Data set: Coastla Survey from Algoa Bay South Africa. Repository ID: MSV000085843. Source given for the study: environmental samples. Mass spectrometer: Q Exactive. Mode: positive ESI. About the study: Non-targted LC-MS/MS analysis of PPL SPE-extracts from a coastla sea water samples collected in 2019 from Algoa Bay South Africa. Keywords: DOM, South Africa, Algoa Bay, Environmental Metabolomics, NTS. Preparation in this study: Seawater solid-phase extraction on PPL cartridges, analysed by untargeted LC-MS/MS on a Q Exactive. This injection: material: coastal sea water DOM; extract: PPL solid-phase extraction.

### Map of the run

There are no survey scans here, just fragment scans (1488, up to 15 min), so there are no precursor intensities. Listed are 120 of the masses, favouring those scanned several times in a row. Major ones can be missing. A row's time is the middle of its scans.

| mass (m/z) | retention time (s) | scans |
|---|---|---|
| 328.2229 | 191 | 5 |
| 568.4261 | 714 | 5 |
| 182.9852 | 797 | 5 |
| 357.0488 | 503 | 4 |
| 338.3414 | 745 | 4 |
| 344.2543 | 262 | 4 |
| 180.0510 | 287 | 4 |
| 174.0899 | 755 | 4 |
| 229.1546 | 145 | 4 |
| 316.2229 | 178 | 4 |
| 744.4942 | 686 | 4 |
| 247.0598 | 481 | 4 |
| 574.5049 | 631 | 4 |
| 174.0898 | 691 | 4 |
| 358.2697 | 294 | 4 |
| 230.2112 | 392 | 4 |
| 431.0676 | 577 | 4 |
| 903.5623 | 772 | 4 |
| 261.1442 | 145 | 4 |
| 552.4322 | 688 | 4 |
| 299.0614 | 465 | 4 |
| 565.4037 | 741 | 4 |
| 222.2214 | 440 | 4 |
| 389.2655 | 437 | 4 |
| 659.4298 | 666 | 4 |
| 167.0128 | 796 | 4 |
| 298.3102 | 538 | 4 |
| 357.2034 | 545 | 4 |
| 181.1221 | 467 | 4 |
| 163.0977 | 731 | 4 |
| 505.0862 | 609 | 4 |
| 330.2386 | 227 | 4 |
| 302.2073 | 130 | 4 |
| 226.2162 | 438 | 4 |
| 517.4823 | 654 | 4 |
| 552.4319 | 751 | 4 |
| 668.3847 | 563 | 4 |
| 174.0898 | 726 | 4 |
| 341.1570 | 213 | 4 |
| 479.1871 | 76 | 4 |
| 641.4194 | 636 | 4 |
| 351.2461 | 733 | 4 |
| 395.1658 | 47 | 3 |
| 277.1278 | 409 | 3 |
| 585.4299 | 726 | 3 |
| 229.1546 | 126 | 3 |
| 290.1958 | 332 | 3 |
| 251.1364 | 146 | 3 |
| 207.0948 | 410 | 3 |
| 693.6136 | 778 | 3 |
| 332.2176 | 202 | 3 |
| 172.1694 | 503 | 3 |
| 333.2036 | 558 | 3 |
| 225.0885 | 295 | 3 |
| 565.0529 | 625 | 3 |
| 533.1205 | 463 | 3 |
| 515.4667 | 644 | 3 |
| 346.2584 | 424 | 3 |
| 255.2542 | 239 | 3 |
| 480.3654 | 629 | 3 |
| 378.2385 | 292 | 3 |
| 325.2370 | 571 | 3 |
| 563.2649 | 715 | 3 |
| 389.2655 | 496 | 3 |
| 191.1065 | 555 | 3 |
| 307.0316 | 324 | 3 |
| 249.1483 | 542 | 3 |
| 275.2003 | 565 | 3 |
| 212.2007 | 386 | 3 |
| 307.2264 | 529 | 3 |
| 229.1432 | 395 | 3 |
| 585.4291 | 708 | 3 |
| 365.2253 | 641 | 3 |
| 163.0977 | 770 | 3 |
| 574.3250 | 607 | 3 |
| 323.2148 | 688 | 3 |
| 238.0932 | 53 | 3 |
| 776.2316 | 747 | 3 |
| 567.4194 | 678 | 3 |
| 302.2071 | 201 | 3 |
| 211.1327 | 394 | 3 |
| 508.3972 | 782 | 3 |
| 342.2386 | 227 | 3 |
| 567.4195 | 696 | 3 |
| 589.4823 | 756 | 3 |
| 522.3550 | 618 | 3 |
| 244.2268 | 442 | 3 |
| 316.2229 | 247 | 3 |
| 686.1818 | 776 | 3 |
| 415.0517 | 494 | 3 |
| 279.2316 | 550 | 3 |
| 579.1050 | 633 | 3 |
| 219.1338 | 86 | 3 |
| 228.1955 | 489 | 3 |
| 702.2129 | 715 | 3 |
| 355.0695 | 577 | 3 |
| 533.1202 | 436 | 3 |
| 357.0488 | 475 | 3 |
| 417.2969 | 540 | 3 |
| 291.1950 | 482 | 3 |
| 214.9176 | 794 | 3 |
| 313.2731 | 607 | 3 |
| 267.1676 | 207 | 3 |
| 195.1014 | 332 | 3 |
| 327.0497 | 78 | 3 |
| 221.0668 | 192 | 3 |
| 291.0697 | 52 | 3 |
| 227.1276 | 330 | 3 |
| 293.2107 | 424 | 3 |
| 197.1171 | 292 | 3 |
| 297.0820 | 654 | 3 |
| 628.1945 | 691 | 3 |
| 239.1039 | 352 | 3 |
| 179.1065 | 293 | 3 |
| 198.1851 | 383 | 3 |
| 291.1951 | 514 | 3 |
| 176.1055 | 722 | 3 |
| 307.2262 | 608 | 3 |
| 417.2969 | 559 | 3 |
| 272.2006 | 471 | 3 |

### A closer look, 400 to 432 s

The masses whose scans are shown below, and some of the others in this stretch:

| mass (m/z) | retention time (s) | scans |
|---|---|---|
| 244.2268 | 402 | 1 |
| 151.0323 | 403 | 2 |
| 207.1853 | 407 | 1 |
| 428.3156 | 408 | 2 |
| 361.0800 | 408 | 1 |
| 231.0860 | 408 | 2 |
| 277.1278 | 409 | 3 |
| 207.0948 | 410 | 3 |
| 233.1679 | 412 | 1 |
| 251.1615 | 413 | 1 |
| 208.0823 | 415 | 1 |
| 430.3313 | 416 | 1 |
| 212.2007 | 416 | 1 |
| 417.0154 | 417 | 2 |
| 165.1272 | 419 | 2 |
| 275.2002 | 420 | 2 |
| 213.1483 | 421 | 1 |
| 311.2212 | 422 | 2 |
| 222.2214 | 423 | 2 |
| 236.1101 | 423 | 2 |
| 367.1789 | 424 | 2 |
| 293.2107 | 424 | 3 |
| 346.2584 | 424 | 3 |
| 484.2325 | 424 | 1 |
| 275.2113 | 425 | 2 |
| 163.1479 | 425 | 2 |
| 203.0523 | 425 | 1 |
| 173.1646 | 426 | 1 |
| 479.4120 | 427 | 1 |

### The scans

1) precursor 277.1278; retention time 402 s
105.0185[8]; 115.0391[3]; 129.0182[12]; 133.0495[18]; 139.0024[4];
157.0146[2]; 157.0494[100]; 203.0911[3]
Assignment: Neutral formula C12H20O7 ([M+H]+); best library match Triethyl citrate, SMILES CCOC(=O)C(O)(CC(=O)OCC)CC(=O)OCC.
Peaks: 105.0185 C3H5O4+ (loss of C9H16O3); 115.0391 C5H7O3+ (loss of C7H14O4); 129.0182 C5H5O4+ (loss of C7H16O3); 133.0495 C5H9O4+ (loss of C7H12O3); 157.0494 C7H9O4+ (loss of C5H12O3); 203.0911 C9H15O5+ (loss of C3H6O2)

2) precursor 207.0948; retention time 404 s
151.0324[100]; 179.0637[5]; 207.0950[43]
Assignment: C11H15N2S+; most likely C11H14N2S as [M+H]+. No structure assigned.
Peaks: 151.0324 C7H7N2S+ (loss of C4H8); 179.0637 C9H11N2S+ (loss of C2H4); 207.0950 precursor

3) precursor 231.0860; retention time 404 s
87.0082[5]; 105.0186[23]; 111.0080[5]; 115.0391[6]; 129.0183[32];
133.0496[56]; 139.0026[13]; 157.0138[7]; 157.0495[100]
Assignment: C10H15O6+; most likely C10H14O6 as [M+H]+. No structure assigned.
Peaks: 87.0082 C3H3O3+ (loss of C7H12O3); 105.0186 C3H5O4+ (loss of C7H10O2); 111.0080 C5H3O3+ (loss of C5H12O3); 115.0391 C5H7O3+ (loss of C5H8O3); 129.0183 C5H5O4+ (loss of C5H10O2); 133.0496 C5H9O4+ (loss of C5H6O2); 157.0138 C6H5O5+ (loss of C4H10O); 157.0495 C7H9O4+ (loss of C3H6O2)
Candidates, with the chance of each: 7% 5-ethoxy-3-ethoxycarbonyl-3-hydroxy-5-oxopentanoic acid, CCOC(=O)CC(O)(CC(=O)O)C(=O)OCC as [M+H-H2O]+; 6% CCOC(=O)CC(=O)CC(=O)C(=O)OCC as [M+H]+ (in silico); 5% CCOC(=O)CC(O)(CC(=O)OCC)C(=O)O as [M+H-H2O]+; 82% something else

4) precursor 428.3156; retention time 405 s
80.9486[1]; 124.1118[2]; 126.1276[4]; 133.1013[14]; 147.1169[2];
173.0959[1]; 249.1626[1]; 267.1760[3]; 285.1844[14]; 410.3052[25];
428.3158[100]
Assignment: C27H42NO3+; most likely C27H41NO3 as [M+H]+. No structure assigned.
Peaks: 124.1118 C8H14N+; 126.1276 C8H16N+; 133.1013 C10H13+; 147.1169 C11H15+; 285.1844 C19H25O2+ (loss of C8H17NO); 410.3052 C27H40NO2+ (loss of H2O); 428.3158 precursor
Candidates for C27H41NO3 [M+H]+, with the chance of each: 23% CC1CCC2(NC1)OC1CC3C4C(=O)C=C5CC(O)CCC5(C)C4CCC3(C)C1C2C; 5% CC1CCC2(NC1)OC1CC3C4CCC5=CC(=O)CCC5(C)C4CC(O)C3(C)C1C2C; 72% something else

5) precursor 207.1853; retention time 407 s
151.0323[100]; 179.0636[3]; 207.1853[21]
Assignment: Best ion formula, uncertain: C13H23N2+. Some main peaks are unassigned, so the spectrum may be mixed.

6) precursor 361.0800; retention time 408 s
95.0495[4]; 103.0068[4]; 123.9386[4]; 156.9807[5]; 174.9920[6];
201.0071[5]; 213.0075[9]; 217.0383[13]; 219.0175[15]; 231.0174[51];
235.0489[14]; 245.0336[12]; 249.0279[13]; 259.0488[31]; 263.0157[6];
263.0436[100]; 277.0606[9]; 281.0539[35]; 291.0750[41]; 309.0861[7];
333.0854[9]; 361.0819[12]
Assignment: Likely metal adduct ion.

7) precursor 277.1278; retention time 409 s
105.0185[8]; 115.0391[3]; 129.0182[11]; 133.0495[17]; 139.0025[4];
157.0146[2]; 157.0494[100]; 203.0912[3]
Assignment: Triethyl citrate, C12H20O7, [M+H]+, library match (level 2). SMILES CCOC(=O)CC(O)(CC(=O)OCC)C(=O)OCC.
Peaks: 105.0185 C3H5O4+ (loss of C9H16O3); 115.0391 C5H7O3+ (loss of C7H14O4); 129.0182 C5H5O4+ (loss of C7H16O3); 133.0495 C5H9O4+ (loss of C7H12O3); 157.0494 C7H9O4+ (loss of C5H12O3); 203.0912 C9H15O5+ (loss of C3H6O2)

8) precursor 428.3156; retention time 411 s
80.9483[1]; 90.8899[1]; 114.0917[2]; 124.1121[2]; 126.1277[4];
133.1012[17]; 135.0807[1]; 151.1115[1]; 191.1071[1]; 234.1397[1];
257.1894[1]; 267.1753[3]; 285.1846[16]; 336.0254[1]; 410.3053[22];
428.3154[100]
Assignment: The ion is C27H42NO3+.
Peaks: 114.0917 C6H12NO+; 124.1121 C8H14N+; 126.1277 C8H16N+; 133.1012 C10H13+; 135.0807 C9H11O+; 151.1115 C10H15O+; 191.1071 C12H15O2+; 257.1894 C18H25O+ (loss of C9H17NO2); 267.1753 C19H23O+ (loss of C8H19NO2); 285.1846 C19H25O2+ (loss of C8H17NO); 410.3053 C27H40NO2+ (loss of H2O); 428.3154 precursor

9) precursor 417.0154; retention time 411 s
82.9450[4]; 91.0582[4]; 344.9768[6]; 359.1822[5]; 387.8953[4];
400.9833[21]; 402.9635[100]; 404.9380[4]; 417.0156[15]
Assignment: Likely inorganic or metal-containing ion.

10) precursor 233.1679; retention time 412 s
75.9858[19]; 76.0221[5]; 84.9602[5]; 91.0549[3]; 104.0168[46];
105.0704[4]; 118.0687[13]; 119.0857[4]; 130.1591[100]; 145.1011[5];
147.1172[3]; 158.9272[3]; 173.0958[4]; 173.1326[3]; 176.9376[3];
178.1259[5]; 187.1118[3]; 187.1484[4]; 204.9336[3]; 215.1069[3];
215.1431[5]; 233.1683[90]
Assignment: Best ion formula, uncertain: C11H25N2OS+.
Peaks: 75.9858 CH2NOS+ (loss of C10H23N); 76.0221 C2H6NS+ (loss of C9H19NO); 104.0168 C3H6NOS+ (loss of C8H19N); 118.0687 C5H12NS+ (loss of C6H13NO); 119.0857 C9H11+; 130.1591 C8H20N+ (loss of C3H5NOS); 178.1259 C8H20NOS+ (loss of C3H5N); 233.1683 precursor

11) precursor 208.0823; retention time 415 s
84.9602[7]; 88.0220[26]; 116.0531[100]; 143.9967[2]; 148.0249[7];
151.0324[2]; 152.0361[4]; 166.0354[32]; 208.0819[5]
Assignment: C8H18NOS2+; most likely C8H17NOS2 as [M+H]+. No structure assigned.
Peaks: 88.0220 C3H6NS+ (loss of C5H12OS); 116.0531 C5H10NS+ (loss of C3H8OS); 148.0249 C5H10NS2+ (loss of C3H8O); 166.0354 C5H12NOS2+ (loss of C3H6); 208.0819 precursor
Candidates for C8H17NOS2 [M+H]+, with the chance of each: 14% CCC[S+]([O-])C(=S)N(CC)CC (in silico); 3% 3-hydroxypropyl N,N-diethylcarbamodithioate, CCN(CC)C(=S)SCCCO; 3% 2-hydroxypropyl N,N-diethylcarbamodithioate, CCN(CC)C(=S)SCC(C)O; 80% something else

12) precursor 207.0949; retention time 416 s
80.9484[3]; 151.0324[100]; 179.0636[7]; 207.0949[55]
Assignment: C11H15N2S+; most likely C11H14N2S as [M+H]+. No structure assigned.
Peaks: 151.0324 C7H7N2S+ (loss of C4H8); 179.0636 C9H11N2S+ (loss of C2H4); 207.0949 precursor

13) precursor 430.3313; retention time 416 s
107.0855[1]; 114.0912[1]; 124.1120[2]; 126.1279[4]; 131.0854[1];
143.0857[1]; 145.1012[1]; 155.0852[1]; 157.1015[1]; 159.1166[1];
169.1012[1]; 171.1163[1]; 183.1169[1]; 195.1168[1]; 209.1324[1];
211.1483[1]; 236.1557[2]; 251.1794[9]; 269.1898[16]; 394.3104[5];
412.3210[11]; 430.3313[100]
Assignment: The ion is C27H44NO3+.
Peaks: 107.0855 C8H11+; 114.0912 C6H12NO+; 124.1120 C8H14N+; 126.1279 C8H16N+; 143.0857 C11H11+; 145.1012 C11H13+; 155.0852 C12H11+; 157.1015 C12H13+; 159.1166 C12H15+; 169.1012 C13H13+; 171.1163 C13H15+; 183.1169 C14H15+; 195.1168 C15H15+; 209.1324 C16H17+; 211.1483 C16H19+; 236.1557 C18H20+•; 269.1898 C19H25O+ (loss of C8H19NO2); 394.3104 C27H40NO+ (loss of 2 H2O); 412.3210 C27H42NO2+ (loss of H2O); 430.3313 precursor

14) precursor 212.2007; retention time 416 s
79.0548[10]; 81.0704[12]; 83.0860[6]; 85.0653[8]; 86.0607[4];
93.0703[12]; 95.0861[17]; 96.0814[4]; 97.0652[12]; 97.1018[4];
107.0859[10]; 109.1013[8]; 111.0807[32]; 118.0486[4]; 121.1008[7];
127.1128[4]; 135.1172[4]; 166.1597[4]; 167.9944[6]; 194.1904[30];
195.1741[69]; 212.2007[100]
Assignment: The ion is C13H26NO+.
Peaks: 79.0548 C6H7+; 81.0704 C6H9+ (loss of C7H17NO); 83.0860 C6H11+ (loss of C7H15NO); 85.0653 C5H9O+ (loss of C8H17N); 86.0607 C4H8NO+ (loss of C9H18); 93.0703 C7H9+; 95.0861 C7H11+ (loss of C6H15NO); 96.0814 C6H10N+ (loss of C7H16O); 97.0652 C6H9O+ (loss of C7H17N); 97.1018 C7H13+ (loss of C6H13NO); 107.0859 C8H11+; 109.1013 C8H13+ (loss of C5H13NO); 111.0807 C7H11O+ (loss of C6H15N); 127.1128 C8H15O+ (loss of C5H11N); 135.1172 C10H15+; 166.1597 C11H20N+ (loss of C2H6O); 194.1904 C13H24N+ (loss of H2O); 195.1741 C13H23O+ (loss of NH3); 212.2007 precursor

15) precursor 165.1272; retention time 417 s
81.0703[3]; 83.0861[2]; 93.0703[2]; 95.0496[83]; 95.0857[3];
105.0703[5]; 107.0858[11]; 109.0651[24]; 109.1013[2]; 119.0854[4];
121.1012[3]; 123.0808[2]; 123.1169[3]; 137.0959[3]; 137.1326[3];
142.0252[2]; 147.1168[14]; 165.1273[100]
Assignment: Level 3: related to the [M+H]+ ion of Cashmeran, CC1C(C)(C)C2=C(C(=O)CCC2)C1(C)C, with -C3H6 (-42.0470 Da). That gives C11H16O ([M+H]+). Treat the relationship as a lead only.
Peaks: 81.0703 C6H9+ (loss of C5H8O); 93.0703 C7H9+ (loss of C4H8O); 95.0496 C6H7O+ (loss of C5H10); 95.0857 C7H11+ (loss of C4H6O); 105.0703 C8H9+ (loss of C3H8O); 107.0858 C8H11+ (loss of C3H6O); 109.0651 C7H9O+ (loss of C4H8); 109.1013 C8H13+ (loss of C3H4O); 119.0854 C9H11+ (loss of C2H6O); 121.1012 C9H13+ (loss of C2H4O); 123.0808 C8H11O+ (loss of C3H6); 137.0959 C9H13O+ (loss of C2H4); 147.1168 C11H15+ (loss of H2O); 165.1273 precursor

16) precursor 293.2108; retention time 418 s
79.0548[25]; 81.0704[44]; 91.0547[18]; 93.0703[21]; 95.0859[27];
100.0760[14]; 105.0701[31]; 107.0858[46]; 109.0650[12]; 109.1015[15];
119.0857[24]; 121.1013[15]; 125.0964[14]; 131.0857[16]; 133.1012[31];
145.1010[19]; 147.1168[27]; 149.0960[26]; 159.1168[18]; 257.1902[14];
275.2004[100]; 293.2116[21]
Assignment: The ion is C18H29O3+. Likely class: Fatty Acyls.
Peaks: 79.0548 C6H7+; 81.0704 C6H9+; 91.0547 C7H7+; 93.0703 C7H9+; 95.0859 C7H11+ (loss of C11H18O3); 105.0701 C8H9+ (loss of C10H20O3); 107.0858 C8H11+ (loss of C10H18O3); 109.0650 C7H9O+ (loss of C11H20O2); 109.1015 C8H13+ (loss of C10H16O3); 119.0857 C9H11+ (loss of C9H18O3); 121.1013 C9H13+ (loss of C9H16O3); 125.0964 C8H13O+ (loss of C10H16O2); 131.0857 C10H11+ (loss of C8H18O3); 133.1012 C10H13+ (loss of C8H16O3); 145.1010 C11H13+ (loss of C7H16O3); 147.1168 C11H15+ (loss of C7H14O3); 149.0960 C10H13O+ (loss of C8H16O2); 159.1168 C12H15+ (loss of C6H14O3); 257.1902 C18H25O+ (loss of 2 H2O); 275.2004 C18H27O2+ (loss of H2O); 293.2116 precursor

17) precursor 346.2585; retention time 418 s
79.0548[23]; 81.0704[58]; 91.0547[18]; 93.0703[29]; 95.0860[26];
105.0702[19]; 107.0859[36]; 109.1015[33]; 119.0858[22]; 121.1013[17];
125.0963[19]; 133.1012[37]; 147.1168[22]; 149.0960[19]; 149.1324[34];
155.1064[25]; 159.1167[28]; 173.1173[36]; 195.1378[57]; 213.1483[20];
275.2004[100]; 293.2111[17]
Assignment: C18H36NO5+; most likely C18H32O5 as [M+NH4]+. No structure assigned.
Peaks: 79.0548 C6H7+; 81.0704 C6H9+; 91.0547 C7H7+; 93.0703 C7H9+; 95.0860 C7H11+; 105.0702 C8H9+; 107.0859 C8H11+; 109.1015 C8H13+; 119.0858 C9H11+; 121.1013 C9H13+; 125.0963 C8H13O+; 133.1012 C10H13+; 147.1168 C11H15+; 149.0960 C10H13O+; 149.1324 C11H17+; 155.1064 C9H15O2+ (loss of C9H21NO3); 159.1167 C12H15+; 173.1173 C9H17O3+ (loss of C9H19NO2); 213.1483 C12H21O3+ (loss of C6H15NO2); 275.2004 C18H27O2+; 293.2111 C18H29O3+ (loss of 2 H2O + NH3)

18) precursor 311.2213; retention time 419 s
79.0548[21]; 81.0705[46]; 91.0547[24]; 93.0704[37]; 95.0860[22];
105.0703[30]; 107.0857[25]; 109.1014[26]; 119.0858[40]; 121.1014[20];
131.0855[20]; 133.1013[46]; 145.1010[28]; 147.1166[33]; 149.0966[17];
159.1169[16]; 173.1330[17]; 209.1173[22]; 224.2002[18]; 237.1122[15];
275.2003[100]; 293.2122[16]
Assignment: Appears at about the same time as scan 17, and together they fit one molecule, C18H32O5, as [M+NH4]+ there and [M+H-H2O]+ here. That would make the ion C18H31O4+.
Peaks: 79.0548 C6H7+; 81.0705 C6H9+; 91.0547 C7H7+; 93.0704 C7H9+; 95.0860 C7H11+; 105.0703 C8H9+; 107.0857 C8H11+; 109.1014 C8H13+; 119.0858 C9H11+ (loss of C9H20O4); 121.1014 C9H13+ (loss of C9H18O4); 131.0855 C10H11+; 133.1013 C10H13+ (loss of C8H18O4); 145.1010 C11H13+; 147.1166 C11H15+ (loss of C7H16O4); 149.0966 C10H13O+ (loss of C8H18O3); 159.1169 C12H15+; 209.1173 C12H17O3+ (loss of C6H14O); 275.2003 C18H27O2+ (loss of 2 H2O); 293.2122 C18H29O3+ (loss of H2O)

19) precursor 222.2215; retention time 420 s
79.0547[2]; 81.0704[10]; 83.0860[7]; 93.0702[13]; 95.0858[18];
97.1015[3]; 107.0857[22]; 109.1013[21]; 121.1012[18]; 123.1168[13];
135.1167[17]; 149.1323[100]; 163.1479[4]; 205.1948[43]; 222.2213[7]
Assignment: The ion is C15H28N+.
Peaks: 81.0704 C6H9+ (loss of C9H19N); 83.0860 C6H11+ (loss of C9H17N); 93.0702 C7H9+ (loss of C8H19N); 95.0858 C7H11+ (loss of C8H17N); 107.0857 C8H11+ (loss of C7H17N); 109.1013 C8H13+ (loss of C7H15N); 121.1012 C9H13+ (loss of C6H15N); 123.1168 C9H15+ (loss of C6H13N); 135.1167 C10H15+ (loss of C5H13N); 149.1323 C11H17+ (loss of C4H11N); 205.1948 C15H25+ (loss of NH3); 222.2213 precursor

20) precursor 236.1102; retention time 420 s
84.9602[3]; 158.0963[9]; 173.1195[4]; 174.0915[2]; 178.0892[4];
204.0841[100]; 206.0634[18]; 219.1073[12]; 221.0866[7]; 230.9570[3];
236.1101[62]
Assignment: C13H18NOS+; most likely C13H17NOS as [M+H]+. No structure assigned.
Peaks: 158.0963 C11H12N+ (loss of C2H6OS); 204.0841 C12H14NS+ (loss of CH4O); 206.0634 C11H12NOS+ (loss of C2H6); 219.1073 C13H17NS+•; 236.1101 precursor
Candidates for C13H17NOS [M+H]+, with the chance of each: 11% CC1=CC(C)(C)Nc2ccc(S(C)=O)cc21 (in silico); 89% something else

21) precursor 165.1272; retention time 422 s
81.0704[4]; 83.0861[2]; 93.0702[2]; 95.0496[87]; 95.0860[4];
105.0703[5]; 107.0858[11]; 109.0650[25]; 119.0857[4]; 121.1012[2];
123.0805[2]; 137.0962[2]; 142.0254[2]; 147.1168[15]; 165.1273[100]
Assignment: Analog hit: Cashmeran | CC1C(C)(C)C2=C(C(=O)CCC2)C1(C)C | [M+H]+ | delta -42.0470 | -C3H6. That gives C11H16O ([M+H]+). The link is tentative.
Peaks: 81.0704 C6H9+ (loss of C5H8O); 93.0702 C7H9+ (loss of C4H8O); 95.0496 C6H7O+ (loss of C5H10); 95.0860 C7H11+ (loss of C4H6O); 105.0703 C8H9+ (loss of C3H8O); 107.0858 C8H11+ (loss of C3H6O); 109.0650 C7H9O+ (loss of C4H8); 119.0857 C9H11+ (loss of C2H6O); 121.1012 C9H13+ (loss of C2H4O); 123.0805 C8H11O+ (loss of C3H6); 137.0962 C9H13O+ (loss of C2H4); 147.1168 C11H15+ (loss of H2O); 165.1273 precursor

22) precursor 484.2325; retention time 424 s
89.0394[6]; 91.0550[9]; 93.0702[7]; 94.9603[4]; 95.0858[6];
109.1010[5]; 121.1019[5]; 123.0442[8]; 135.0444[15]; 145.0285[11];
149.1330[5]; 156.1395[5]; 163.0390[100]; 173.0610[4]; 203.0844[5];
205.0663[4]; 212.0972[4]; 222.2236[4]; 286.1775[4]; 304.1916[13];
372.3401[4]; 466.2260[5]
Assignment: C27H34NO7+; most likely C27H33NO7 as [M+H]+. No structure assigned.
Peaks: 89.0394 C7H5+; 91.0550 C7H7+; 93.0702 C7H9+; 95.0858 C7H11+; 109.1010 C8H13+; 121.1019 C9H13+; 123.0442 C7H7O2+; 135.0444 C8H7O2+; 145.0285 C9H5O2+; 149.1330 C11H17+; 156.1395 C9H18NO+; 163.0390 C9H7O3+; 304.1916 C18H26NO3+ (loss of C9H8O4)
Candidates for C27H33NO7 [M+H]+, with the chance of each: 18% C=CC(O)C#CC#CCC1OC1CCCCCC(O)C(O)CNC(=O)C=Cc1ccc(O)c(O)c1; 3% O=C(C=Cc1ccc(O)c(O)c1)NCC(O)CCCCCCC1OC1CC#CC#CC(O)C1CO1 (in silico); 79% something else

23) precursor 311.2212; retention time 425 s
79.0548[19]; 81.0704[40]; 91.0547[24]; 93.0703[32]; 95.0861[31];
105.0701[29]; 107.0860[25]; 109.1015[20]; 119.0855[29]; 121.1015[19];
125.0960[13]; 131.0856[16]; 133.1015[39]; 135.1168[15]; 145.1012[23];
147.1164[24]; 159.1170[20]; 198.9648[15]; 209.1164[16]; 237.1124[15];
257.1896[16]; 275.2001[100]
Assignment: Comes out with scan 17, and the two masses fit one molecule, C18H32O5, as [M+NH4]+ there and [M+H-H2O]+ here. The ion is then C18H31O4+.
Peaks: 79.0548 C6H7+; 81.0704 C6H9+; 91.0547 C7H7+; 93.0703 C7H9+; 95.0861 C7H11+; 105.0701 C8H9+; 107.0860 C8H11+; 109.1015 C8H13+; 119.0855 C9H11+ (loss of C9H20O4); 121.1015 C9H13+ (loss of C9H18O4); 125.0960 C8H13O+ (loss of C10H18O3); 131.0856 C10H11+; 133.1015 C10H13+ (loss of C8H18O4); 135.1168 C10H15+ (loss of C8H16O4); 145.1012 C11H13+; 147.1164 C11H15+ (loss of C7H16O4); 159.1170 C12H15+; 257.1896 C18H25O+ (loss of 3 H2O); 275.2001 C18H27O2+ (loss of 2 H2O)

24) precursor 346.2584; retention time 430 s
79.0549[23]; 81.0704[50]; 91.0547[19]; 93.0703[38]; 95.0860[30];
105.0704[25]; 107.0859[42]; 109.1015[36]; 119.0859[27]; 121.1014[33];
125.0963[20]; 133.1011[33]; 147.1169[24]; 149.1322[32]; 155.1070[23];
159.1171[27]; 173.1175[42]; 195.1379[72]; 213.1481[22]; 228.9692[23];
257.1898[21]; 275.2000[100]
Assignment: C18H36NO5+; most likely C18H32O5 as [M+NH4]+. No structure assigned. Likely class: Fatty Acyls.
Peaks: 79.0549 C6H7+; 81.0704 C6H9+; 91.0547 C7H7+; 93.0703 C7H9+; 95.0860 C7H11+; 105.0704 C8H9+; 107.0859 C8H11+; 109.1015 C8H13+; 119.0859 C9H11+; 121.1014 C9H13+; 125.0963 C8H13O+; 133.1011 C10H13+; 147.1169 C11H15+; 149.1322 C11H17+; 155.1070 C9H15O2+ (loss of C9H21NO3); 159.1171 C12H15+; 173.1175 C9H17O3+ (loss of C9H19NO2); 213.1481 C12H21O3+ (loss of C6H15NO2); 257.1898 C18H25O+; 275.2000 C18H27O2+

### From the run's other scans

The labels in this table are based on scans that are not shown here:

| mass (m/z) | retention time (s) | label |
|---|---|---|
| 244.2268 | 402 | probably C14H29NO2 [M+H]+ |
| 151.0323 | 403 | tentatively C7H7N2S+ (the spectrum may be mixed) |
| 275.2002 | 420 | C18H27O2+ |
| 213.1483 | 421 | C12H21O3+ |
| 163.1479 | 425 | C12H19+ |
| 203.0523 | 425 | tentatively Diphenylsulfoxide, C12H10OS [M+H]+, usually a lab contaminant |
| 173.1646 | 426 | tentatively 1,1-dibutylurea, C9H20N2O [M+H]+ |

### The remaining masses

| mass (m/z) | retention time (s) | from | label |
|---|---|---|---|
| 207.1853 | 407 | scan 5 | tentatively C13H23N2+ (the spectrum may be mixed) |
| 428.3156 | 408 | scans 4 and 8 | probably C27H41NO3 [M+H]+ |
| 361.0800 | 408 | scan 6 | probably a metal adduct ion |
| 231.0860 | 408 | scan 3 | probably C10H14O6 [M+H]+ |
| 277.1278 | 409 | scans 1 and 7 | putatively Triethyl citrate, C12H20O7 [M+H]+, usually a lab contaminant |
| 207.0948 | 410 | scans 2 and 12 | probably C11H14N2S [M+H]+ |
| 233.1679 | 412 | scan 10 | tentatively C11H25N2OS+ |
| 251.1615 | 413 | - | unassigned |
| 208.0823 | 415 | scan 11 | probably C8H17NOS2 [M+H]+ |
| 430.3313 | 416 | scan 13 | C27H44NO3+ |
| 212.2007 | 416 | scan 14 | C13H26NO+ |
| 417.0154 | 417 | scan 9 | probably an inorganic or metal-containing ion |
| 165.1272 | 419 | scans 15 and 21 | probably C11H16O [M+H]+ |
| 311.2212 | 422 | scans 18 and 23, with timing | probably [M+H-H2O]+ of the molecule that gives 346.2584 (C18H32O5) |
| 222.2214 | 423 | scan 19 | C15H28N+ |
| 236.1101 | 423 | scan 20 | probably C13H17NOS [M+H]+ |
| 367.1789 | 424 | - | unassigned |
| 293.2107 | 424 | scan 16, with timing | probably [M+H-2H2O]+ of the molecule that gives 346.2584 (C18H32O5) |
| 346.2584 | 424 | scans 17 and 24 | probably C18H32O5 [M+NH4]+ |
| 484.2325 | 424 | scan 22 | probably C27H33NO7 [M+H]+ |
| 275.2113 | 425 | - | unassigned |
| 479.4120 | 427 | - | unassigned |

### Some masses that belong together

- At 424 s, 3 masses probably come from one molecule, C18H32O5: 346.2584 [M+NH4]+, 311.2212 [M+H-H2O]+ and 293.2107 [M+H-2H2O]+.